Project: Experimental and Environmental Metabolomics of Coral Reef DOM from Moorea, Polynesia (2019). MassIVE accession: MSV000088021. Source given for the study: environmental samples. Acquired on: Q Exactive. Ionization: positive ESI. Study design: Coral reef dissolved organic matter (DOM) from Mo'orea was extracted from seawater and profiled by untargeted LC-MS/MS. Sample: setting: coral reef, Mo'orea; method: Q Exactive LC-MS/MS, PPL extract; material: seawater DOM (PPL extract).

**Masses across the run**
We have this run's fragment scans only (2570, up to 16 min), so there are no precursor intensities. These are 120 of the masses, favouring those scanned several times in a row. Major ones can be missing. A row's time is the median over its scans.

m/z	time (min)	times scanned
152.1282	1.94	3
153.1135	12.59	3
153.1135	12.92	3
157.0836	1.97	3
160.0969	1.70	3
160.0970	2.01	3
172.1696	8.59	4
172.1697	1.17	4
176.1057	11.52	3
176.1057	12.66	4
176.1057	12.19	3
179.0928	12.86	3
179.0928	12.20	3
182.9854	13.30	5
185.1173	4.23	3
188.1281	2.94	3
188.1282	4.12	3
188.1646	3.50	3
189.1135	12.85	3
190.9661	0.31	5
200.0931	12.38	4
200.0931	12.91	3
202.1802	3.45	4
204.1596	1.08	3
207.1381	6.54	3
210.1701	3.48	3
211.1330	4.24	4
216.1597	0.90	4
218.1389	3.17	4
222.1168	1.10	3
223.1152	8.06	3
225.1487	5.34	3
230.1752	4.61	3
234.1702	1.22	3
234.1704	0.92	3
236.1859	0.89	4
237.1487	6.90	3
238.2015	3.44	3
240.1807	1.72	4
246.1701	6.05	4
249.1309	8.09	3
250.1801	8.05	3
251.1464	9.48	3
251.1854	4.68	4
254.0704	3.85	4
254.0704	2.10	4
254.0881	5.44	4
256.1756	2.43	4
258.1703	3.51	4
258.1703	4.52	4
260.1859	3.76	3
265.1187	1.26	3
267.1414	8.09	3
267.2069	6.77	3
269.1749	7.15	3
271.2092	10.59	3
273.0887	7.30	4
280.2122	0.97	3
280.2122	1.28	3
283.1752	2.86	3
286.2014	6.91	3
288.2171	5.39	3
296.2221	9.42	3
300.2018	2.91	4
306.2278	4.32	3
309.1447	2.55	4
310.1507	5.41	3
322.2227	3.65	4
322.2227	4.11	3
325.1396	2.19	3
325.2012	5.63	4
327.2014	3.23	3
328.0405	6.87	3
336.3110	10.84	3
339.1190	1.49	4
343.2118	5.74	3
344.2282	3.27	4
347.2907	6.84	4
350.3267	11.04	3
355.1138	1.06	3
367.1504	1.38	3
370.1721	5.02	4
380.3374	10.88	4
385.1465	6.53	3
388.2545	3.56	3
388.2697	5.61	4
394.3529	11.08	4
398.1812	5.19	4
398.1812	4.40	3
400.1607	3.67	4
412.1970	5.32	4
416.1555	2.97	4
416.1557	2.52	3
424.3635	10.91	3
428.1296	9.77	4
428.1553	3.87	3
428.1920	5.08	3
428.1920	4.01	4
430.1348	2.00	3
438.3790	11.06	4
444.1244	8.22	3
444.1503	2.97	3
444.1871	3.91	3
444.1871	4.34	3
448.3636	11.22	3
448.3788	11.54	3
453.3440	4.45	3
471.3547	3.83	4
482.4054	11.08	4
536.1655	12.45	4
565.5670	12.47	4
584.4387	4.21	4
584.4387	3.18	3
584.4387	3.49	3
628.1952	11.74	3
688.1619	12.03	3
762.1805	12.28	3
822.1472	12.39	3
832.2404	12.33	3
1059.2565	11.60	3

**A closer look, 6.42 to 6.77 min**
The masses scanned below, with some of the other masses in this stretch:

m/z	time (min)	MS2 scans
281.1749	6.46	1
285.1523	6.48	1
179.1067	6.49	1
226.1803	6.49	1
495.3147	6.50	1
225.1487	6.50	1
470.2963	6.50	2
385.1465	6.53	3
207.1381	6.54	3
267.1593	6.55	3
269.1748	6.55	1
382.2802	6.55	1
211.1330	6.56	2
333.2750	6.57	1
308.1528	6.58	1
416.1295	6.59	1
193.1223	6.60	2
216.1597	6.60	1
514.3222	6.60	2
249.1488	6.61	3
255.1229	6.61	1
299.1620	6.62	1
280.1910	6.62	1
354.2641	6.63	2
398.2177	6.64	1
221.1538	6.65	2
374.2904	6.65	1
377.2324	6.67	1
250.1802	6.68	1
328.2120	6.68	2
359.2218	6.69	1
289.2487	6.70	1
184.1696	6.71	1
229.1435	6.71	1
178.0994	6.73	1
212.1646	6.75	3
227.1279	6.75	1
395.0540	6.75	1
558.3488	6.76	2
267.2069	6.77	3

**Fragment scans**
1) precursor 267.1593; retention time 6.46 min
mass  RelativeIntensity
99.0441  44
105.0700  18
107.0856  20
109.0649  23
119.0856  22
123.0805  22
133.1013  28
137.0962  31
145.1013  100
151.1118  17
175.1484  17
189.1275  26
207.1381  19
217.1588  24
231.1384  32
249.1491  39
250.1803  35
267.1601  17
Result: Ion formula C15H23O4+; adduct and structure open. Estimated probability 1.00.
Peak assignments:
- 267.1601 = C15H23O4+ (precursor)
- 249.1491 = C15H21O3+ loss of H2O
- 231.1384 = C15H19O2+ loss of 2 H2O
- 207.1381 = C13H19O2+ loss of C2H4O2
- 189.1275 = C13H17O+ loss of C2H6O3
- 175.1484 = C13H19+ loss of C2H4O4
- 151.1118 = C10H15O+
- 145.1013 = C11H13+
- 137.0962 = C9H13O+
- 133.1013 = C10H13+
- 123.0805 = C8H11O+
- 119.0856 = C9H11+
- 109.0649 = C7H9O+
- 107.0856 = C8H11+
- 105.0700 = C8H9+
- 99.0441 = C5H7O2+

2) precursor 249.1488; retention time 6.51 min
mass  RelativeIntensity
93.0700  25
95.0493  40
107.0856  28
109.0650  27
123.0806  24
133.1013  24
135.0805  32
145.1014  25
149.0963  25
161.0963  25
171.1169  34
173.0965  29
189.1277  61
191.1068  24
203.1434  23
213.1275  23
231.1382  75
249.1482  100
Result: Ion formula C15H21O3+; adduct and structure open. Estimated probability 1.00.
Peak assignments:
- 249.1482 = C15H21O3+ (precursor)
- 231.1382 = C15H19O2+ loss of H2O
- 213.1275 = C15H17O+ loss of 2 H2O
- 203.1434 = C14H19O+ loss of CH2O2
- 191.1068 = C12H15O2+ loss of C3H6O
- 189.1277 = C13H17O+ loss of C2H4O2
- 173.0965 = C12H13O+ loss of C3H8O2
- 171.1169 = C13H15+ loss of C2H6O3
- 161.0963 = C11H13O+ loss of C4H8O2
- 149.0963 = C10H13O+
- 145.1014 = C11H13+
- 135.0805 = C9H11O+
- 133.1013 = C10H13+
- 123.0806 = C8H11O+
- 109.0650 = C7H9O+
- 107.0856 = C8H11+
- 95.0493 = C6H7O+
- 93.0700 = C7H9+

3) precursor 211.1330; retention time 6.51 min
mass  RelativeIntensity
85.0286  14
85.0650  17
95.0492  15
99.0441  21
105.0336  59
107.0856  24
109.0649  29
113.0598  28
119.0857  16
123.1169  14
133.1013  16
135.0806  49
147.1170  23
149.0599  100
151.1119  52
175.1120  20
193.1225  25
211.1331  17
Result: Ion formula C12H19O3+; adduct and structure open. Estimated probability 1.00.
Peak assignments:
- 211.1331 = C12H19O3+ (precursor)
- 193.1225 = C12H17O2+ loss of H2O
- 175.1120 = C12H15O+ loss of 2 H2O
- 151.1119 = C10H15O+ loss of C2H4O2
- 149.0599 = C9H9O2+
- 147.1170 = C11H15+ loss of CH2O2 + H2O
- 135.0806 = C9H11O+ loss of C3H8O2
- 133.1013 = C10H13+ loss of C2H6O3
- 123.1169 = C9H15+ loss of C3H4O3
- 119.0857 = C9H11+ loss of C3H8O3
- 113.0598 = C6H9O2+ loss of C6H10O
- 109.0649 = C7H9O+
- 107.0856 = C8H11+
- 105.0336 = C7H5O+
- 99.0441 = C5H7O2+
- 95.0492 = C6H7O+
- 85.0650 = C5H9O+
- 85.0286 = C4H5O2+

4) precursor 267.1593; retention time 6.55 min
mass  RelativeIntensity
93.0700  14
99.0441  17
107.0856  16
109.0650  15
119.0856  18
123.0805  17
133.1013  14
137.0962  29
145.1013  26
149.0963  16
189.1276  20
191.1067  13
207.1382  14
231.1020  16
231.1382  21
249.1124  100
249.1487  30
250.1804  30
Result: Ion formula C15H23O4+; adduct and structure open. Estimated probability 0.99.
Peak assignments:
- 249.1487 = C15H21O3+ loss of H2O
- 231.1382 = C15H19O2+ loss of 2 H2O
- 207.1382 = C13H19O2+ loss of C2H4O2
- 191.1067 = C12H15O2+ loss of C3H8O2
- 189.1276 = C13H17O+ loss of C2H6O3
- 149.0963 = C10H13O+
- 145.1013 = C11H13+
- 137.0962 = C9H13O+
- 133.1013 = C10H13+
- 123.0805 = C8H11O+
- 119.0856 = C9H11+
- 109.0650 = C7H9O+
- 107.0856 = C8H11+
- 99.0441 = C5H7O2+
- 93.0700 = C7H9+

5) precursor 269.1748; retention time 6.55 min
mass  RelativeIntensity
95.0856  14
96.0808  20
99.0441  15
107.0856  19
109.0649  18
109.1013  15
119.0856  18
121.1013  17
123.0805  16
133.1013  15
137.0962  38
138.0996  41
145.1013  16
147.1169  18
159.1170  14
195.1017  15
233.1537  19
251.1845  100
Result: Ion C15H25O4+, likely [M+H]+ of C15H24O4; structure open. Estimated probability 0.75.
Peak assignments:
- 233.1537 = C15H21O2+ loss of 2 H2O
- 195.1017 = C11H15O3+ loss of C4H10O
- 159.1170 = C12H15+
- 147.1169 = C11H15+
- 145.1013 = C11H13+
- 137.0962 = C9H13O+
- 133.1013 = C10H13+
- 123.0805 = C8H11O+
- 121.1013 = C9H13+
- 119.0856 = C9H11+
- 109.1013 = C8H13+
- 109.0649 = C7H9O+
- 107.0856 = C8H11+
- 99.0441 = C5H7O2+
- 95.0856 = C7H11+

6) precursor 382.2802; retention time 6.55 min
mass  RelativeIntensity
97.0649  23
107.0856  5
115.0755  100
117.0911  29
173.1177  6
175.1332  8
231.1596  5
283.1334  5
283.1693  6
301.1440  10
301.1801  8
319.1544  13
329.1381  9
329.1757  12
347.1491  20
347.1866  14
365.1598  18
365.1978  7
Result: Ion C18H40NO7+, likely [M+NH4]+ of C18H36O7; structure open. Estimated probability 0.96.
Peak assignments:
- 175.1332 = C9H19O3+
- 173.1177 = C9H17O3+
- 117.0911 = C6H13O2+
- 115.0755 = C6H11O2+
- 107.0856 = C8H11+
- 97.0649 = C6H9O+

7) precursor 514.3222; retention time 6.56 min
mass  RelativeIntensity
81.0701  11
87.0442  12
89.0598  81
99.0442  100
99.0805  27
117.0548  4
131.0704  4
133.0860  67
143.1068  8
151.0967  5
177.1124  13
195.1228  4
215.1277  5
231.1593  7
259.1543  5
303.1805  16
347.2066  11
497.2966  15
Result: Ion C23H48NO11+, likely [M+NH4]+ of C23H44O11; structure open. Estimated probability 0.96.
Peak assignments:
- 497.2966 = C23H45O11+ loss of NH3
- 259.1543 = C13H23O5+
- 231.1593 = C12H23O4+
- 215.1277 = C11H19O4+
- 177.1124 = C8H17O4+
- 151.0967 = C6H15O4+
- 143.1068 = C8H15O2+
- 133.0860 = C6H13O3+
- 117.0548 = C5H9O3+
- 99.0805 = C6H11O+
- 99.0442 = C5H7O2+
- 89.0598 = C4H9O2+
- 87.0442 = C4H7O2+
- 81.0701 = C6H9+

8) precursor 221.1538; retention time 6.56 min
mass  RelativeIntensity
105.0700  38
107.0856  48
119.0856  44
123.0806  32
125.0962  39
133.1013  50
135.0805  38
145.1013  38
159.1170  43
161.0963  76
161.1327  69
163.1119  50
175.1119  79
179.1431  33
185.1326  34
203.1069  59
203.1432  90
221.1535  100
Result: Ion formula C14H21O2+; adduct and structure open. Estimated probability 1.00.
Peak assignments:
- 221.1535 = C14H21O2+ (precursor)
- 203.1432 = C14H19O+ loss of H2O
- 185.1326 = C14H17+ loss of 2 H2O
- 179.1431 = C12H19O+ loss of C2H2O
- 175.1119 = C12H15O+ loss of C2H6O
- 163.1119 = C11H15O+ loss of C3H6O
- 161.1327 = C12H17+ loss of C2H4O2
- 161.0963 = C11H13O+ loss of C3H8O
- 159.1170 = C12H15+ loss of C2H6O2
- 145.1013 = C11H13+ loss of C3H8O2
- 135.0805 = C9H11O+ loss of C5H10O
- 133.1013 = C10H13+ loss of C4H8O2
- 125.0962 = C8H13O+ loss of C6H8O
- 123.0806 = C8H11O+ loss of C6H10O
- 119.0856 = C9H11+
- 107.0856 = C8H11+
- 105.0700 = C8H9+

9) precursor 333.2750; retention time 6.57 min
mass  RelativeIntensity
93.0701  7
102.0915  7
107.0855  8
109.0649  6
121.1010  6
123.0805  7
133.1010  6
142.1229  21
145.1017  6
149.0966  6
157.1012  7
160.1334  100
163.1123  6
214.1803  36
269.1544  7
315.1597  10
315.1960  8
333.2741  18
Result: Tentative formulas, best first: C17H37N2O4+ 0.50. If C17H37N2O4+: fragments: 214.1803 C12H24NO2+, 163.1123 C11H15O+, 160.1334 C8H18NO2+, 157.1012 C12H13+, 149.0966 C10H13O+, 145.1017 C11H13+, 142.1229 C8H16NO+, 133.1010 C10H13+, 123.0805 C8H11O+, 121.1010 C9H13+, 109.0649 C7H9O+, 107.0855 C8H11+, 102.0915 C5H12NO+, 93.0701 C7H9+.

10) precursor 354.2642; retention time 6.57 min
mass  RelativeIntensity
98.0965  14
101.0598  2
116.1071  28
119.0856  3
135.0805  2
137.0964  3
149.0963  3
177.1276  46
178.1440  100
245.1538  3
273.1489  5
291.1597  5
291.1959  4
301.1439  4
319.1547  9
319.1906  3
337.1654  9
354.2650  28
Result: Ion C20H36NO4+, likely [M+H]+ of C20H35NO4; structure open. Estimated probability 0.87. Class: Benzene and substituted derivatives.
Peak assignments:
- 354.2650 = C20H36NO4+ (precursor)
- 178.1440 = C8H20NO3+
- 177.1276 = C12H17O+
- 116.1071 = C6H14NO+
- 98.0965 = C6H12N+

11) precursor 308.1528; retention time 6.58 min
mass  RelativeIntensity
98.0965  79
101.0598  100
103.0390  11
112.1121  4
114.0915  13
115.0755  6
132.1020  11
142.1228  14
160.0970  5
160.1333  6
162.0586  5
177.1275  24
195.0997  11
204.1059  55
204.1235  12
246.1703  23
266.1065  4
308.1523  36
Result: Precursor ion composition C13H26NO5S+; no structure assigned.
Peak assignments:
- 308.1523 = C13H26NO5S+ (precursor)
- 266.1065 = C10H20NO5S+ loss of C3H6
- 246.1703 = C12H24NO4+ loss of CH2OS
- 204.1235 = C9H18NO4+
- 204.1059 = C9H18NO2S+
- 177.1275 = C12H17O+
- 162.0586 = C6H12NO2S+
- 160.1333 = C8H18NO2+
- 160.0970 = C7H14NO3+
- 142.1228 = C8H16NO+
- 132.1020 = C6H14NO2+
- 115.0755 = C6H11O2+
- 114.0915 = C6H12NO+
- 103.0390 = C4H7O3+
- 101.0598 = C5H9O2+
- 98.0965 = C6H12N+

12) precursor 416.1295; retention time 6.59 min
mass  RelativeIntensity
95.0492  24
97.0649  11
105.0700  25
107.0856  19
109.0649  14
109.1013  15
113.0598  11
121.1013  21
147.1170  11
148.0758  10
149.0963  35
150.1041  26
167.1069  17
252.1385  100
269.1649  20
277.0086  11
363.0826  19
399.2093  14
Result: Low-mass fragments fit 167.1069 C10H15O2+, 149.0963 C10H13O+, 147.1170 C11H15+, 121.1013 C9H13+, 113.0598 C6H9O2+, 109.1013 C8H13+, 109.0649 C7H9O+, 107.0856 C8H11+, 105.0700 C8H9+, 97.0649 C6H9O+, 95.0492 C6H7O+.

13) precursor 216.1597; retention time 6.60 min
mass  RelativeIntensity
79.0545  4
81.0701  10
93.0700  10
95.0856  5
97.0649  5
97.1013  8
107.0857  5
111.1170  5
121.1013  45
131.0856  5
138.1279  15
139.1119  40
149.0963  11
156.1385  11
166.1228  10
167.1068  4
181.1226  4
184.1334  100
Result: Ion C11H22NO3+, likely [M+H]+ of C11H21NO3; structure open. Estimated probability 1.00. Class: Fatty Acyls.
Peak assignments:
- 184.1334 = C10H18NO2+ loss of CH4O
- 166.1228 = C10H16NO+
- 156.1385 = C9H18NO+ loss of C2H4O2
- 149.0963 = C10H13O+
- 139.1119 = C9H15O+ loss of C2H7NO2
- 138.1279 = C9H16N+ loss of C2H6O3
- 131.0856 = C10H11+
- 121.1013 = C9H13+
- 111.1170 = C8H15+
- 107.0857 = C8H11+
- 97.1013 = C7H13+
- 97.0649 = C6H9O+
- 95.0856 = C7H11+
- 93.0700 = C7H9+
- 81.0701 = C6H9+
- 79.0545 = C6H7+

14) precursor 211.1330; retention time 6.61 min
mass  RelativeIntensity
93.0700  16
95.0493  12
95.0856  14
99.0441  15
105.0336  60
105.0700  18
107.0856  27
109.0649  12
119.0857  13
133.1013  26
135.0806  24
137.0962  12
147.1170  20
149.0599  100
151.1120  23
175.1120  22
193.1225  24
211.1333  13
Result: Ion formula C12H19O3+; adduct and structure open. Estimated probability 1.00.
Peak assignments:
- 211.1333 = C12H19O3+ (precursor)
- 193.1225 = C12H17O2+ loss of H2O
- 175.1120 = C12H15O+ loss of 2 H2O
- 151.1120 = C10H15O+ loss of C2H4O2
- 149.0599 = C9H9O2+
- 147.1170 = C11H15+ loss of CH2O2 + H2O
- 137.0962 = C9H13O+ loss of C3H6O2
- 135.0806 = C9H11O+ loss of C3H8O2
- 133.1013 = C10H13+ loss of C2H6O3
- 119.0857 = C9H11+ loss of C3H8O3
- 109.0649 = C7H9O+
- 107.0856 = C8H11+
- 105.0700 = C8H9+
- 105.0336 = C7H5O+
- 99.0441 = C5H7O2+
- 95.0856 = C7H11+
- 95.0493 = C6H7O+
- 93.0700 = C7H9+

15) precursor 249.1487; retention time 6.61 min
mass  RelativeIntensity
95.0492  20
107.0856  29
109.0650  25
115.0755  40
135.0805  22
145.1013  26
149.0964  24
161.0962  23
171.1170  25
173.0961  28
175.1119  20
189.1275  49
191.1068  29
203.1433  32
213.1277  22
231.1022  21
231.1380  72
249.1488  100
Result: Ion formula C15H21O3+; adduct and structure open. Estimated probability 1.00. Class: Prenol lipids.
Peak assignments:
- 249.1488 = C15H21O3+ (precursor)
- 231.1380 = C15H19O2+ loss of H2O
- 213.1277 = C15H17O+ loss of 2 H2O
- 203.1433 = C14H19O+ loss of CH2O2
- 191.1068 = C12H15O2+ loss of C3H6O
- 189.1275 = C13H17O+ loss of C2H4O2
- 175.1119 = C12H15O+ loss of C3H6O2
- 173.0961 = C12H13O+ loss of C3H8O2
- 171.1170 = C13H15+ loss of C2H6O3
- 161.0962 = C11H13O+ loss of C4H8O2
- 149.0964 = C10H13O+
- 145.1013 = C11H13+
- 135.0805 = C9H11O+
- 115.0755 = C6H11O2+
- 109.0650 = C7H9O+
- 107.0856 = C8H11+
- 95.0492 = C6H7O+

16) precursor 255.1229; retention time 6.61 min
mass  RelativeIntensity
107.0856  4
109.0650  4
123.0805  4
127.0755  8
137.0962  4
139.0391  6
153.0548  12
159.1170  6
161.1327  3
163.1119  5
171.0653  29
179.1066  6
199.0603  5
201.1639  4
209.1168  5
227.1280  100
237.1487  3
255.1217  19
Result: Ion C13H19O5+, likely [M+H]+ of C13H18O5; structure open. Estimated probability 0.70.
Peak assignments:
- 255.1217 = C13H19O5+ (precursor)
- 227.1280 = C12H19O4+ loss of CO
- 209.1168 = C12H17O3+ loss of CH2O2
- 199.0603 = C9H11O5+ loss of C4H8
- 179.1066 = C11H15O2+ loss of C2H4O3
- 171.0653 = C8H11O4+ loss of C5H8O
- 163.1119 = C11H15O+ loss of C2H4O4
- 159.1170 = C12H15+ loss of CH4O5
- 153.0548 = C8H9O3+
- 139.0391 = C7H7O3+
- 137.0962 = C9H13O+
- 127.0755 = C7H11O2+

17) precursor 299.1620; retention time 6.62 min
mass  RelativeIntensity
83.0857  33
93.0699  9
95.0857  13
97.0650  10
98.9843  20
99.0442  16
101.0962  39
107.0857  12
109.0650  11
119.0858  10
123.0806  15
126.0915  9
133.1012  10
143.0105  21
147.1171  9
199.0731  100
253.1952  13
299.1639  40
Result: [M+H]+ of C12H27O6P; best candidate, uncertain: Bis(2-butoxyethyl) hydrogen phosphate, CCCCOCCOP(=O)(O)OCCOCCCC. Estimated probability 0.58. Class: Organic phosphoric acids and derivatives.
Peak assignments:
- 299.1639 = C12H28O6P+ (precursor)
- 199.0731 = C6H16O5P+
- 147.1171 = C11H15+
- 143.0105 = C2H8O5P+
- 133.1012 = C10H13+
- 123.0806 = C8H11O+
- 119.0858 = C9H11+
- 109.0650 = C7H9O+
- 107.0857 = C8H11+
- 101.0962 = C6H13O+
- 99.0442 = C5H7O2+
- 98.9843 = H4O4P+
- 97.0650 = C6H9O+
- 95.0857 = C7H11+
- 93.0699 = C7H9+
- 83.0857 = C6H11+
Ranked candidates for C12H27O6P [M+H]+:
- Bis(2-butoxyethyl) hydrogen phosphate, CCCCOCCOP(=O)(O)OCCOCCCC: 0.58
- something else: 0.42

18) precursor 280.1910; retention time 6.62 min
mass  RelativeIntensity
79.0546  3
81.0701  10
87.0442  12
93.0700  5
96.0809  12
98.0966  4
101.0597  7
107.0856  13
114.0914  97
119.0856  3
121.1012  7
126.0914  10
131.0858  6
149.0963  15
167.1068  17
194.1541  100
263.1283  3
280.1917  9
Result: Ion formula C16H26NO3+; adduct and structure open. Estimated probability 0.99.
Peak assignments:
- 280.1917 = C16H26NO3+ (precursor)
- 194.1541 = C12H20NO+ loss of C4H6O2
- 167.1068 = C10H15O2+
- 149.0963 = C10H13O+
- 131.0858 = C10H11+
- 126.0914 = C7H12NO+
- 121.1012 = C9H13+
- 114.0914 = C6H12NO+
- 107.0856 = C8H11+
- 101.0597 = C5H9O2+
- 96.0809 = C6H10N+
- 93.0700 = C7H9+
- 87.0442 = C4H7O2+
- 81.0701 = C6H9+

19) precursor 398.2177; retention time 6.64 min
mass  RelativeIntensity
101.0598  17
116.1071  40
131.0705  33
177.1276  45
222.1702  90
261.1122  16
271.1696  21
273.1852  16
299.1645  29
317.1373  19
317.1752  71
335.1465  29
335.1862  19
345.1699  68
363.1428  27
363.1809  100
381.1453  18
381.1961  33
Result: Ion formula C20H32NO7+; adduct and structure open. Estimated probability 0.98.
Peak assignments:
- 363.1809 = C20H27O6+ loss of H2O + NH3
- 345.1699 = C20H25O5+ loss of 2 H2O + NH3
- 335.1862 = C19H27O5+ loss of CH5NO2
- 317.1752 = C19H25O4+
- 299.1645 = C19H23O3+
- 273.1852 = C18H25O2+
- 271.1696 = C18H23O2+
- 222.1702 = C10H24NO4+
- 177.1276 = C12H17O+
- 131.0705 = C6H11O3+
- 101.0598 = C5H9O2+

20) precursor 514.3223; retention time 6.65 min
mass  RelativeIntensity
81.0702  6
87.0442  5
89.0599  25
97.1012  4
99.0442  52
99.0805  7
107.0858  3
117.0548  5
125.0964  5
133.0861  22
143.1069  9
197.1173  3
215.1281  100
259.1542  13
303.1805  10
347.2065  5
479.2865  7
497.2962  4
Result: Ion C23H48NO11+, likely [M+NH4]+ of C23H44O11; structure open. Estimated probability 0.96.
Peak assignments:
- 497.2962 = C23H45O11+ loss of NH3
- 479.2865 = C23H43O10+ loss of H2O + NH3
- 259.1542 = C13H23O5+
- 215.1281 = C11H19O4+
- 143.1069 = C8H15O2+
- 133.0861 = C6H13O3+
- 125.0964 = C8H13O+
- 117.0548 = C5H9O3+
- 99.0805 = C6H11O+
- 99.0442 = C5H7O2+
- 89.0599 = C4H9O2+
- 87.0442 = C4H7O2+
- 81.0702 = C6H9+

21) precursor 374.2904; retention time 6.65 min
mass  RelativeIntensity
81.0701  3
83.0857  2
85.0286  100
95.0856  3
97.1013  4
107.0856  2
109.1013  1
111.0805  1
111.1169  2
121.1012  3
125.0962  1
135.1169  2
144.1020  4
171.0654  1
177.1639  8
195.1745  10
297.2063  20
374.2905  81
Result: Level 3: CAR 13:0;O | C20H39NO5 | [M+H]+.
Peak assignments:
- 374.2905 = C20H40NO5+ (precursor)
- 297.2063 = C17H29O4+
- 195.1745 = C13H23O+
- 177.1639 = C13H21+
- 97.1013 = C7H13+
- 85.0286 = C4H5O2+

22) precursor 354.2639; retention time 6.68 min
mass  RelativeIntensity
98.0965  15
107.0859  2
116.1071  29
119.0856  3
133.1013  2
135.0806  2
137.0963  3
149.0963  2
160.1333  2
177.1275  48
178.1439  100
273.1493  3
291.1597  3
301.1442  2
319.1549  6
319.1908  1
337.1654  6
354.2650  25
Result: Ion C20H36NO4+, likely [M+H]+ of C20H35NO4; structure open. Estimated probability 0.87. Class: Benzene and substituted derivatives.
Peak assignments:
- 354.2650 = C20H36NO4+ (precursor)
- 178.1439 = C8H20NO3+
- 177.1275 = C12H17O+
- 116.1071 = C6H14NO+
- 98.0965 = C6H12N+

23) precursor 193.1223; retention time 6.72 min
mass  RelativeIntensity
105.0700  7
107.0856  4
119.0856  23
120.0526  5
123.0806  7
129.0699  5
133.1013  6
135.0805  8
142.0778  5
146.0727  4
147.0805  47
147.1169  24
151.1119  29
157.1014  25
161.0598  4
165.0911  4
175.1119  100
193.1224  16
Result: Ion formula C12H17O2+; adduct and structure open. Estimated probability 1.00.
Peak assignments:
- 193.1224 = C12H17O2+ (precursor)
- 175.1119 = C12H15O+ loss of H2O
- 157.1014 = C12H13+ loss of 2 H2O
- 151.1119 = C10H15O+ loss of C2H2O
- 147.1169 = C11H15+ loss of CH2O2
- 147.0805 = C10H11O+ loss of C2H6O
- 135.0805 = C9H11O+ loss of C3H6O
- 133.1013 = C10H13+ loss of C2H4O2
- 129.0699 = C10H9+
- 123.0806 = C8H11O+ loss of C4H6O
- 119.0856 = C9H11+ loss of C3H6O2
- 107.0856 = C8H11+ loss of C4H6O2
- 105.0700 = C8H9+ loss of C4H8O2

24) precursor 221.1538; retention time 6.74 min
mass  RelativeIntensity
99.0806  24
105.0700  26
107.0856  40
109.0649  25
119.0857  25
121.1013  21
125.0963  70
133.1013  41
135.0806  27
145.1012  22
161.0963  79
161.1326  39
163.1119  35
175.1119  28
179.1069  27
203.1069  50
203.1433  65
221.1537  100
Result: Ion formula C14H21O2+; adduct and structure open. Estimated probability 1.00.
Peak assignments:
- 221.1537 = C14H21O2+ (precursor)
- 203.1433 = C14H19O+ loss of H2O
- 179.1069 = C11H15O2+ loss of C3H6
- 175.1119 = C12H15O+ loss of C2H6O
- 163.1119 = C11H15O+ loss of C3H6O
- 161.1326 = C12H17+ loss of C2H4O2
- 161.0963 = C11H13O+ loss of C3H8O
- 145.1012 = C11H13+ loss of C3H8O2
- 135.0806 = C9H11O+ loss of C5H10O
- 133.1013 = C10H13+ loss of C4H8O2
- 125.0963 = C8H13O+ loss of C6H8O
- 121.1013 = C9H13+
- 119.0857 = C9H11+
- 109.0649 = C7H9O+
- 107.0856 = C8H11+
- 105.0700 = C8H9+
- 99.0806 = C6H11O+

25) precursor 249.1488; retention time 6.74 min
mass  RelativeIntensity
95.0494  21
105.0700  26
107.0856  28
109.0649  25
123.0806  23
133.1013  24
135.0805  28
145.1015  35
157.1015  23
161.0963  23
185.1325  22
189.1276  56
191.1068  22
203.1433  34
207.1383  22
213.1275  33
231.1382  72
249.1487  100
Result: Ion formula C15H21O3+; adduct and structure open. Estimated probability 1.00. Class: Prenol lipids.
Peak assignments:
- 249.1487 = C15H21O3+ (precursor)
- 231.1382 = C15H19O2+ loss of H2O
- 213.1275 = C15H17O+ loss of 2 H2O
- 207.1383 = C13H19O2+ loss of C2H2O
- 203.1433 = C14H19O+ loss of CH2O2
- 191.1068 = C12H15O2+ loss of C3H6O
- 189.1276 = C13H17O+ loss of C2H4O2
- 185.1325 = C14H17+ loss of CH2O2 + H2O
- 161.0963 = C11H13O+ loss of C4H8O2
- 157.1015 = C12H13+ loss of C3H8O3
- 145.1015 = C11H13+
- 135.0805 = C9H11O+
- 133.1013 = C10H13+
- 123.0806 = C8H11O+
- 109.0649 = C7H9O+
- 107.0856 = C8H11+
- 105.0700 = C8H9+
- 95.0494 = C6H7O+

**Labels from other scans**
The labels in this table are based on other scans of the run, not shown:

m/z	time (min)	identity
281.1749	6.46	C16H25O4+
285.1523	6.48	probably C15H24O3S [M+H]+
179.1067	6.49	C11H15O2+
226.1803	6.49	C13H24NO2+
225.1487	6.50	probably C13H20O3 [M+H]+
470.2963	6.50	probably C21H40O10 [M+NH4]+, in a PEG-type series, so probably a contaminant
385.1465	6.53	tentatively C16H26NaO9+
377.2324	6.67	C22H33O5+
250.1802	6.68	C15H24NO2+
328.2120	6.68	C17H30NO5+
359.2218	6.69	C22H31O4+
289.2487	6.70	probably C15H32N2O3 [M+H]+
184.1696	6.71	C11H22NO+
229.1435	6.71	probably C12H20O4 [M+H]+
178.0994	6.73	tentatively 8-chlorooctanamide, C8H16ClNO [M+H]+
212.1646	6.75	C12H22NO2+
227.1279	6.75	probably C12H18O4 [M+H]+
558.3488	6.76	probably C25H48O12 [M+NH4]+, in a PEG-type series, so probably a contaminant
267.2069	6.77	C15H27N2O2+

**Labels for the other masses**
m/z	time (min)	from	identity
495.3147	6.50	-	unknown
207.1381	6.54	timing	probably [M+H-H2O]+ of the molecule that gives 225.1487 (C13H20O3)
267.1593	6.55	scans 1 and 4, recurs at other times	C15H23O4+ (perhaps background, or a peak's tail)
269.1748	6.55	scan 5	probably C15H24O4 [M+H]+
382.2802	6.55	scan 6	probably C18H36O7 [M+NH4]+
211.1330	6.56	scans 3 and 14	C12H19O3+
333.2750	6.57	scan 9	unknown
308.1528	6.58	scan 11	C13H26NO5S+
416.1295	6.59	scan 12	unknown
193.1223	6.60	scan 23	C12H17O2+
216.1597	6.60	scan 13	probably C11H21NO3 [M+H]+
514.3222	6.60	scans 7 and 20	probably C23H44O11 [M+NH4]+, in a PEG-type series, so probably a contaminant
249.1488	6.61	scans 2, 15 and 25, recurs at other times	C15H21O3+ (perhaps background, or a peak's tail)
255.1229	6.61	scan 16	probably C13H18O5 [M+H]+
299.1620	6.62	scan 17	tentatively Bis(2-butoxyethyl) hydrogen phosphate, C12H27O6P [M+H]+, usually a lab contaminant
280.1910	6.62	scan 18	C16H26NO3+
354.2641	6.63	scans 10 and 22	probably C20H35NO4 [M+H]+
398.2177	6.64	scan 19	C20H32NO7+
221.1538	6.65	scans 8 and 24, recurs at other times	C14H21O2+ (perhaps background, or a peak's tail)
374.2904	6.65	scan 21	CAR 13:0;O, C20H39NO5 [M+H]+
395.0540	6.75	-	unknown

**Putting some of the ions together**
- At 6.50 min, 2 masses probably come from one molecule, C13H20O3: 225.1487 [M+H]+ and 207.1381 [M+H-H2O]+.